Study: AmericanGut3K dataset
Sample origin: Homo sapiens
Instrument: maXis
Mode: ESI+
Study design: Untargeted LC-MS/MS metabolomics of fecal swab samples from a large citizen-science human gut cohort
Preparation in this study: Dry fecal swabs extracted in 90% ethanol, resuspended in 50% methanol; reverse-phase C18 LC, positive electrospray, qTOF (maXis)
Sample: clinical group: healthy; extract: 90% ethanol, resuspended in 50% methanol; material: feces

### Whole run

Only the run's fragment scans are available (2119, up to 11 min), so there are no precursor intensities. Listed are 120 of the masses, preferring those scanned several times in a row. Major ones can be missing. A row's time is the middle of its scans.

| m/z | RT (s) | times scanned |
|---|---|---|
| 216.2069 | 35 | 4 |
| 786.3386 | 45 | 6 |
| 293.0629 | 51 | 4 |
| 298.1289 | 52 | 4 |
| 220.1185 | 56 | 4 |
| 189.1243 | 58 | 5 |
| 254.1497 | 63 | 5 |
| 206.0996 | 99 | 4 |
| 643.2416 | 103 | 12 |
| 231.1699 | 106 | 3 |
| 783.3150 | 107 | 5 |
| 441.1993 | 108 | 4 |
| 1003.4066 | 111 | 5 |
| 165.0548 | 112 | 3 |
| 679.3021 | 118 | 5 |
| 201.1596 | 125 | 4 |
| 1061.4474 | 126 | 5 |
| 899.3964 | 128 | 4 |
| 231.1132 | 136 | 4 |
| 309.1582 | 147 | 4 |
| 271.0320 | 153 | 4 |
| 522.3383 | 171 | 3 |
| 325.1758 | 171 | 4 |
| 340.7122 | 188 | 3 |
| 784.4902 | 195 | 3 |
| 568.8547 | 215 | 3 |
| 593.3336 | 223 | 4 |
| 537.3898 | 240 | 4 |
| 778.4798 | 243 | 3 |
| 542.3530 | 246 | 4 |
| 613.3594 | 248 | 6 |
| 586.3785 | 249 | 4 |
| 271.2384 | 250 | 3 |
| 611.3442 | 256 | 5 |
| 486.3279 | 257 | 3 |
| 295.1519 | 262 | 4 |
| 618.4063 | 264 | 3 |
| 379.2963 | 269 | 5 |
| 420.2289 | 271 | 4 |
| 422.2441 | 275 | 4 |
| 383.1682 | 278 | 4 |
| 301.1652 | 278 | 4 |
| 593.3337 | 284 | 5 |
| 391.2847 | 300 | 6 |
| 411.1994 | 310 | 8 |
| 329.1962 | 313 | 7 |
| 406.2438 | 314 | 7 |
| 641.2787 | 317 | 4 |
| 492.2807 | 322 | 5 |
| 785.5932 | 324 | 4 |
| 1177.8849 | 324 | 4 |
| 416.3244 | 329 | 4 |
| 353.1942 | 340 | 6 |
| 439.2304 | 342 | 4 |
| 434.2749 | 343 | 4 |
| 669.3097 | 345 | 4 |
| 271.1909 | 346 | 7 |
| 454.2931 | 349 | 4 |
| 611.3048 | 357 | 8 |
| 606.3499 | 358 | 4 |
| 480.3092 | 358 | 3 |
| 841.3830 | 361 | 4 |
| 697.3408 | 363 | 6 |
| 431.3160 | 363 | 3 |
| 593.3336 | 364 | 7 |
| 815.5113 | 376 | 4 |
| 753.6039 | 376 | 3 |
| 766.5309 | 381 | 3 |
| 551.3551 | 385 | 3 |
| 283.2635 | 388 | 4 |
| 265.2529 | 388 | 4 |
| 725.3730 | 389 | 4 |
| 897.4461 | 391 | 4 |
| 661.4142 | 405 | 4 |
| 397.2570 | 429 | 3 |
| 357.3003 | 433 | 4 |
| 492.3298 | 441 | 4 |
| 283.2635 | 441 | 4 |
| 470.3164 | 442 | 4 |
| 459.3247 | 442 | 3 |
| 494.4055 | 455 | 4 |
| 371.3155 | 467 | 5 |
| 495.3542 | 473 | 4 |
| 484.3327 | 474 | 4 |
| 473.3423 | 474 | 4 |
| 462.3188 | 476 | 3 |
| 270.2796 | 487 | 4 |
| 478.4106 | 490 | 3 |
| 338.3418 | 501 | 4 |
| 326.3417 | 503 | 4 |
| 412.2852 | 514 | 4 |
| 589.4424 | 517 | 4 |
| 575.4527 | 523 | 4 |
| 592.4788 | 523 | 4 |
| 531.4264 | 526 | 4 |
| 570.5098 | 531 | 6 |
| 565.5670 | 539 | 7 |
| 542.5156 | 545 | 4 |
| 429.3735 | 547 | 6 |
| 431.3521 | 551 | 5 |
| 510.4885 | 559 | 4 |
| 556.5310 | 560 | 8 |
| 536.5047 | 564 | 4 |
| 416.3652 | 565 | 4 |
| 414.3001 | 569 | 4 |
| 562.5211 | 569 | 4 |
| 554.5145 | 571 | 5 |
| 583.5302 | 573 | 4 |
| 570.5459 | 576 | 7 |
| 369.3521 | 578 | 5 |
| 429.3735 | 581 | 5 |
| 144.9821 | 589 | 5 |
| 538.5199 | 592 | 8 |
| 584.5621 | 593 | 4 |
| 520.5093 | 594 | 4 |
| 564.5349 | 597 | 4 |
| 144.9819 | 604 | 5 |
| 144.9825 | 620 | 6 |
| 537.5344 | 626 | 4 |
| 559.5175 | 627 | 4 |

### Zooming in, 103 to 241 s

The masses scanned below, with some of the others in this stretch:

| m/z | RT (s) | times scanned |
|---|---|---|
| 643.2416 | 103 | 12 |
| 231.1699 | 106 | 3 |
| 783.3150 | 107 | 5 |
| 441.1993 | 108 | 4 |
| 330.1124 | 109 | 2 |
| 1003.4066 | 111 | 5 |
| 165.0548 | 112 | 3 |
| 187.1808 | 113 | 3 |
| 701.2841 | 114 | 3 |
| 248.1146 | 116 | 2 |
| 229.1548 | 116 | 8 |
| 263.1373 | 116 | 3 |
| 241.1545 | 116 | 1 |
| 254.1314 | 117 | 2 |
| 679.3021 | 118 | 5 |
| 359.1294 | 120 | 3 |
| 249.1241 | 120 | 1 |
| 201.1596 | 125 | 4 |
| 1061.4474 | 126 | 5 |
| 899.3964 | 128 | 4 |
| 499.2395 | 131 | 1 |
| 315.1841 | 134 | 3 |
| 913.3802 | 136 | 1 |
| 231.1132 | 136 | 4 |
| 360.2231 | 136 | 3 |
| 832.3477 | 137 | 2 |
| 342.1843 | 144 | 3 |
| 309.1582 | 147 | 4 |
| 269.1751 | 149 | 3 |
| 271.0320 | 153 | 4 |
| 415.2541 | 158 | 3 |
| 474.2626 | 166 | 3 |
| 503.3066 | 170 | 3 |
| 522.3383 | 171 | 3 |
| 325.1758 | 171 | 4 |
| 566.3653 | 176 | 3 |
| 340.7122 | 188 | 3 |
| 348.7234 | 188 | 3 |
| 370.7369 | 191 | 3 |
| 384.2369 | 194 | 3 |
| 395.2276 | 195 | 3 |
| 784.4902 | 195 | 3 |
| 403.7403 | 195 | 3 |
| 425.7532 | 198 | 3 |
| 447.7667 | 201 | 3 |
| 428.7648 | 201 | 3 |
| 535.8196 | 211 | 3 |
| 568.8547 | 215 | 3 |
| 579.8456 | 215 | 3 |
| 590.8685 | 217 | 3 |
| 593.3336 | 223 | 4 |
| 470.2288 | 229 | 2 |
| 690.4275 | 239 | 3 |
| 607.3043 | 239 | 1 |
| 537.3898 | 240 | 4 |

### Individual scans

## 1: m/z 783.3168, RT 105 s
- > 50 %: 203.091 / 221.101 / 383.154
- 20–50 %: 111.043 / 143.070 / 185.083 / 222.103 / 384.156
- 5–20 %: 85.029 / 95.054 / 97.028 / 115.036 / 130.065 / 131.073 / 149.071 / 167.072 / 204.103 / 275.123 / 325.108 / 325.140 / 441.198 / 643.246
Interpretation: Small ions: 143.070 C7H11O3+, 130.065 C9H8N+.

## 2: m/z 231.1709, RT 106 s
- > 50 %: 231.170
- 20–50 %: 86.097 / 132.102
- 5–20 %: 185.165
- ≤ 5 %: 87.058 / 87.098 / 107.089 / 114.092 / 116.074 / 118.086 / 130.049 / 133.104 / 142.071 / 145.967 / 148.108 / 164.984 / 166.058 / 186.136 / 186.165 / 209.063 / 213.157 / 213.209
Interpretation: Likely formula C11H22N2O3 ([M+H]+, ion C11H23N2O3+). Estimated probability 0.90. Class: Carboxylic acids and derivatives. This scan alone may not settle the call.
Structure candidates for C11H22N2O3 [M+H]+, most likely first: 0.07 Valylleucine, CC(C)CC(NC(=O)C(N)C(C)C)C(=O)O; 0.06 ValylIsoleucine, CCC(C)C(NC(=O)C(N)C(C)C)C(=O)O; 0.05 Leucylvaline, CC(C)CC(N)C(=O)NC(C(=O)O)C(C)C; 0.03 CCCCNCC(=O)NC(C(=O)O)C(C)C; 0.03 2-(5-aminopentanoylamino)-4-methylpentanoic acid, CC(C)CC(NC(=O)CCCCN)C(=O)O; 0.76 none of these
Annotated peaks: 231.170 C11H23N2O3+ precursor; 185.165 C10H21N2O+ (loss of CH2O2); 132.102 C6H14NO2+ (loss of C5H9NO); 130.049 C5H8NO3+ (loss of C6H15N); 118.086 C5H12NO2+ (loss of C6H11NO); 114.092 C6H12NO+ (loss of C5H11NO2); 86.097 C5H12N+ (loss of C6H11NO3)

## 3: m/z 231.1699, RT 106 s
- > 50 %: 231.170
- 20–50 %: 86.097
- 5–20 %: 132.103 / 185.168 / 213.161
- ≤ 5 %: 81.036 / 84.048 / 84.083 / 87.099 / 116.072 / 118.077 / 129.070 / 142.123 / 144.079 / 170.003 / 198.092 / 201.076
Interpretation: Likely formula C11H22N2O3 ([M+H]+, ion C11H23N2O3+). This scan alone may not settle the call. Estimated probability 0.91.
Structure candidates for C11H22N2O3 [M+H]+, most likely first: 0.07 Valylleucine, CC(C)CC(NC(=O)C(N)C(C)C)C(=O)O; 0.06 ValylIsoleucine, CCC(C)C(NC(=O)C(N)C(C)C)C(=O)O; 0.05 Leucylvaline, CC(C)CC(N)C(=O)NC(C(=O)O)C(C)C; 0.03 CCCCNCC(=O)NC(C(=O)O)C(C)C; 0.03 2-(5-aminopentanoylamino)-4-methylpentanoic acid, CC(C)CC(NC(=O)CCCCN)C(=O)O; 0.76 none of these
Annotated peaks: 231.170 C11H23N2O3+ precursor; 142.123 C8H16NO+ (loss of C3H7NO2); 132.103 C6H14NO2+ (loss of C5H9NO); 86.097 C5H12N+ (loss of C6H11NO3)

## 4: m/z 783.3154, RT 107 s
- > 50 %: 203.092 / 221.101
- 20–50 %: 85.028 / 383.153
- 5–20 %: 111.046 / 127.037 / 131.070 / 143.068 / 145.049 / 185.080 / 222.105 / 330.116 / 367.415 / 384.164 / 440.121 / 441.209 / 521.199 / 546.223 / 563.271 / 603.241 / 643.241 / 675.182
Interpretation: Small ions: 131.070 C6H11O3+, 85.028 C4H5O2+.

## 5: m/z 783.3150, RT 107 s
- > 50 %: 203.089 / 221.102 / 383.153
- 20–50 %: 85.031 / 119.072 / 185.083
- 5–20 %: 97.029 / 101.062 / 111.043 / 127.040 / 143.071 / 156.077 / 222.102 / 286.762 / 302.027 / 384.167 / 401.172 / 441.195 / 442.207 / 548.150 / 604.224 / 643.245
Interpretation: Small ions: 156.077 C6H10N3O2+.

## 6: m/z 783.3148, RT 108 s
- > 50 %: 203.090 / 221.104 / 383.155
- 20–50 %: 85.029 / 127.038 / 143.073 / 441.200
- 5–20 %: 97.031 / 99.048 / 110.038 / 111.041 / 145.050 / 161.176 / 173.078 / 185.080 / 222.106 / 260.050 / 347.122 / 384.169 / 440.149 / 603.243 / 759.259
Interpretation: Small ions: 145.050 C6H9O4+, 85.029 C4H5O2+.

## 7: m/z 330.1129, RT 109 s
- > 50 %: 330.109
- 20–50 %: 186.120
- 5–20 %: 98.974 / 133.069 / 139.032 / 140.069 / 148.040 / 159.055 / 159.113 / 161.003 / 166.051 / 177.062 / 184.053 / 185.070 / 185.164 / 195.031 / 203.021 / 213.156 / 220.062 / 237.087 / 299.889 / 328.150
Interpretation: Small ions: 159.113 C7H15N2O2+.

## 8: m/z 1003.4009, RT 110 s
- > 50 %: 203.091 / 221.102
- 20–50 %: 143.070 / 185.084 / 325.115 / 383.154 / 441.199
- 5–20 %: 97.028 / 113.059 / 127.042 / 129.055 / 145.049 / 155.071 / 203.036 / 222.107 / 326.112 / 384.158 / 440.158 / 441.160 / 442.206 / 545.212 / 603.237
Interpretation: Small ions: 155.071 C8H11O3+, 129.055 C6H9O3+, 97.028 C5H5O2+.

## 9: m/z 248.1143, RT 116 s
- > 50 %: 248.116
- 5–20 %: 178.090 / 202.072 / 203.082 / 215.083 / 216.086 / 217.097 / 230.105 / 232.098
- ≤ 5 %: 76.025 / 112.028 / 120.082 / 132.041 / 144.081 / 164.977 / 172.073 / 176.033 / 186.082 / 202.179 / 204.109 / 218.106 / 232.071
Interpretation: Tentative composition C11H14N5O2+.

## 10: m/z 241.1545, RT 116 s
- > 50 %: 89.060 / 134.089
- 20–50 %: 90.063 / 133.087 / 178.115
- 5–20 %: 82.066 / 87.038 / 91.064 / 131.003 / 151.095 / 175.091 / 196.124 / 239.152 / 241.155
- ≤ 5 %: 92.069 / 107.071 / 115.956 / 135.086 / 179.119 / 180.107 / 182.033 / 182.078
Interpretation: Tentative composition C12H21N2O3+. This scan alone may not settle the call.

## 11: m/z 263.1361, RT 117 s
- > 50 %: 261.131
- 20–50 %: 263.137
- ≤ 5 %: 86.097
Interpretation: Tentative composition C12H20N2NaO3+. Another ion of the same compound would help confirm this.

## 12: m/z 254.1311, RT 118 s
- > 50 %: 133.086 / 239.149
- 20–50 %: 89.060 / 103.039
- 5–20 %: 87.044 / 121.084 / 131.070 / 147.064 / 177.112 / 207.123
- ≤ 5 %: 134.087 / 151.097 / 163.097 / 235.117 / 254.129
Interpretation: Not annotated.

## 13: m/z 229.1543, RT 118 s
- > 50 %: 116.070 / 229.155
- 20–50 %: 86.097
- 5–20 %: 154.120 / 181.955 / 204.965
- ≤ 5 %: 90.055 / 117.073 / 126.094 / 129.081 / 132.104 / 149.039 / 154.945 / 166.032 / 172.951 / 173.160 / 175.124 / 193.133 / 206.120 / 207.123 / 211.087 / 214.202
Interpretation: Likely formula C11H20N2O3 ([M+H]+, ion C11H21N2O3+). Estimated probability 0.92. Class: Carboxylic acids and derivatives. This scan alone may not settle the call.
Annotated peaks: 229.155 C11H21N2O3+ precursor; 116.070 C5H10NO2+ (loss of C6H11NO); 90.055 C3H8NO2+ (loss of C8H13NO); 86.097 C5H12N+ (loss of C6H9NO3)

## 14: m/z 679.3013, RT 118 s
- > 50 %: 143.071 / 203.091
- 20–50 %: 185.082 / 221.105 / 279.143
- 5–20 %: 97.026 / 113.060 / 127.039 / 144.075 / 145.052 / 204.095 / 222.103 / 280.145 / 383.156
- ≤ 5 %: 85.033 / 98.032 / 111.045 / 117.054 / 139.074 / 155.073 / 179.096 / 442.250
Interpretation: Likely formula C27H50O19 ([M+H]+, ion C27H51O19+). Estimated probability 0.83.
Annotated peaks: 383.156 C15H27O11+; 203.091 C9H15O5+; 185.082 C9H13O4+; 143.071 C7H11O3+; 127.039 C6H7O3+; 113.060 C6H9O2+; 111.045 C6H7O2+

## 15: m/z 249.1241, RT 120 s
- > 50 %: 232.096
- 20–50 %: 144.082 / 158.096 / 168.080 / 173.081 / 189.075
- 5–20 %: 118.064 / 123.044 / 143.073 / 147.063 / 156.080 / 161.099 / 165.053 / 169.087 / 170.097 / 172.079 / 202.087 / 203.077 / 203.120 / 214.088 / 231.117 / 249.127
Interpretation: Tentative composition C13H17N2O3+.

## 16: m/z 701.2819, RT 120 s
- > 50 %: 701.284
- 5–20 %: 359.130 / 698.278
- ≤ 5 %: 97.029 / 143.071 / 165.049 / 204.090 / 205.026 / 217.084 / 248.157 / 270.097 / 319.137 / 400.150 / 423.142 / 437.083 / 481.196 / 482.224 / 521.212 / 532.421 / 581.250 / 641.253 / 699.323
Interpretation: Appears at about the same time as scan 14, and together they fit one molecule, C27H50O19, as [M+H]+ there and [M+Na]+ here. That would make the ion C27H50NaO19+.

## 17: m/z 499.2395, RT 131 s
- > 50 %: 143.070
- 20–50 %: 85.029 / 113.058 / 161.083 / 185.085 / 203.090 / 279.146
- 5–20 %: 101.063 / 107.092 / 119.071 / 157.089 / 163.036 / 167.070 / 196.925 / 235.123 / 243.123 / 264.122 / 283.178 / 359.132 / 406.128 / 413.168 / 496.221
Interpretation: Small ions: 143.070 C7H11O3+, 85.029 C4H5O2+.

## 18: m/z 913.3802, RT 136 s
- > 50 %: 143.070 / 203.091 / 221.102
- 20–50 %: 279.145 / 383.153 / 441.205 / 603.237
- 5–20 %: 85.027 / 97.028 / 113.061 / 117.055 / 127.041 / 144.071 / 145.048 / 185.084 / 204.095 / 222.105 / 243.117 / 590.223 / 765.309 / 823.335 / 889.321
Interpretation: Small ions: 117.055 C5H9O3+.

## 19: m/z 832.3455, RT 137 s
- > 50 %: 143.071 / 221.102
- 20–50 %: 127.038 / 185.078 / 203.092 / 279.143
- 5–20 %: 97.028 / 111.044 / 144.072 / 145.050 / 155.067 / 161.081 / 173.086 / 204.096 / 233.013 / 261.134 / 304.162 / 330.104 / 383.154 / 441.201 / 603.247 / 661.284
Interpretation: Small ions: 145.050 C6H9O4+, 143.071 C7H11O3+.

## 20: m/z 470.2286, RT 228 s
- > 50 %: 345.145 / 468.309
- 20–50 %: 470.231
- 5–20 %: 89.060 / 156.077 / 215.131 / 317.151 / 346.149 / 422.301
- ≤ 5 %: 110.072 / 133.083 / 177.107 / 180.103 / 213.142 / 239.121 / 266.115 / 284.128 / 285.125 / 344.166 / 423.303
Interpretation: Tentative composition C25H32N3O6+. Another ion of the same compound would help confirm this.

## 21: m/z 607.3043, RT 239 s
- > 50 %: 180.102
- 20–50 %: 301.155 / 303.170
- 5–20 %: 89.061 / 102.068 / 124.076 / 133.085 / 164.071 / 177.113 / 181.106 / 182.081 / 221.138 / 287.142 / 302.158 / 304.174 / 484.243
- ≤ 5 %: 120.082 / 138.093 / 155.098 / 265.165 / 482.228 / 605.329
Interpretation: Tentative composition C33H41N4O7+. The selected precursor is its M+2 isotope peak. Estimated probability 0.69.

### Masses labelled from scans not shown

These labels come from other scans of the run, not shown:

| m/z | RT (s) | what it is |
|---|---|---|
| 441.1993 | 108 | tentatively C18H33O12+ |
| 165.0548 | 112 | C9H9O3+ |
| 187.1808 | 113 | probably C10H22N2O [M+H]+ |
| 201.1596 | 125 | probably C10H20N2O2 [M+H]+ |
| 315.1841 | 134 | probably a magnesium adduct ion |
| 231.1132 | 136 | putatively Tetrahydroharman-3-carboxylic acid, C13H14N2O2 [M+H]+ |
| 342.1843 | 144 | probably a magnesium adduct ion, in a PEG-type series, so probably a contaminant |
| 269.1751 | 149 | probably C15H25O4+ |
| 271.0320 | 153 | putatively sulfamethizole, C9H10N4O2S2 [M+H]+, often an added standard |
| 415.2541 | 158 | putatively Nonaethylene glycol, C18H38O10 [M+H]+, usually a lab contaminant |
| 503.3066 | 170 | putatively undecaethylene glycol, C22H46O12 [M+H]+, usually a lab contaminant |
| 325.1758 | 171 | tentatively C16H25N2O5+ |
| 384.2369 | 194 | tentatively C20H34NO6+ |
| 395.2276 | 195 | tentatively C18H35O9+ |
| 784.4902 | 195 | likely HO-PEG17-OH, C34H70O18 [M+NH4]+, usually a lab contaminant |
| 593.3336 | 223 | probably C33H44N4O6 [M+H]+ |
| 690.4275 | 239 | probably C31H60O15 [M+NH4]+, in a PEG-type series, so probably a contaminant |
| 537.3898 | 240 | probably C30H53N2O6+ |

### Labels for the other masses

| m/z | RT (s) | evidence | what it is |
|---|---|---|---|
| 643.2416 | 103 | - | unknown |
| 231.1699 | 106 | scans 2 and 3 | probably C11H22N2O3 [M+H]+ |
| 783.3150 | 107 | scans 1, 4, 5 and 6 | unknown |
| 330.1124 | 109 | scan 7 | unknown |
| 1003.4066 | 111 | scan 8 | unknown |
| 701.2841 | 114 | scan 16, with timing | probably [M+Na]+ of the molecule that gives 679.3021 (C27H50O19) |
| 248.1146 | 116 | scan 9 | tentatively C11H14N5O2+ |
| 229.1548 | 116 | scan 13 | probably C11H20N2O3 [M+H]+ |
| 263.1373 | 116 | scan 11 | tentatively C12H20N2NaO3+ |
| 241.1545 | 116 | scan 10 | tentatively C12H21N2O3+ |
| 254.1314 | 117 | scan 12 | unknown |
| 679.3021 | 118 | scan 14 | probably C27H50O19 [M+H]+ |
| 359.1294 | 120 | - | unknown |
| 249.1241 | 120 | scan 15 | tentatively C13H17N2O3+ |
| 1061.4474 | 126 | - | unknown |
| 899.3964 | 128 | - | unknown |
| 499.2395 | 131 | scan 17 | unknown |
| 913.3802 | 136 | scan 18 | unknown |
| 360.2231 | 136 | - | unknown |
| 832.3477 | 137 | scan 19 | unknown |
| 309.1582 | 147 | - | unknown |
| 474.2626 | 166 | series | probably a PEG-type polymer or detergent, one of a series with steps of C2H4O |
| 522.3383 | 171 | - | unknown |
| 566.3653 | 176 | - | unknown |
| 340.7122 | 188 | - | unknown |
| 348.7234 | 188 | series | probably a PEG-type polymer or detergent, one of a series with steps of C2H4O |
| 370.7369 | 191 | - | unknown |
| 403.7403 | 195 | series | probably a PEG-type polymer or detergent, one of a series with steps of C2H4O |
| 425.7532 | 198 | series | probably a PEG-type polymer or detergent, one of a series with steps of C2H4O |
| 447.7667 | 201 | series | probably a PEG-type polymer or detergent, one of a series with steps of C2H4O |
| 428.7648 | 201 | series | probably a PEG-type polymer or detergent, one of a series with steps of C2H4O |
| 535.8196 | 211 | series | probably a PEG-type polymer or detergent, one of a series with steps of C2H4O |
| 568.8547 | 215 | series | probably a PEG-type polymer or detergent, one of a series with steps of C2H4O |
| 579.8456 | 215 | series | probably a PEG-type polymer or detergent, one of a series with steps of C2H4O |
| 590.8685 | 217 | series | probably a PEG-type polymer or detergent, one of a series with steps of C2H4O |
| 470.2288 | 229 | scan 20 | tentatively C25H32N3O6+ |
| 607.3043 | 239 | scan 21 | perhaps an isotope peak of C33H41N4O7+ |

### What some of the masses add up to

- At 118 s, 2 masses probably come from one molecule, C27H50O19: 679.3021 [M+H]+ and 701.2841 [M+Na]+.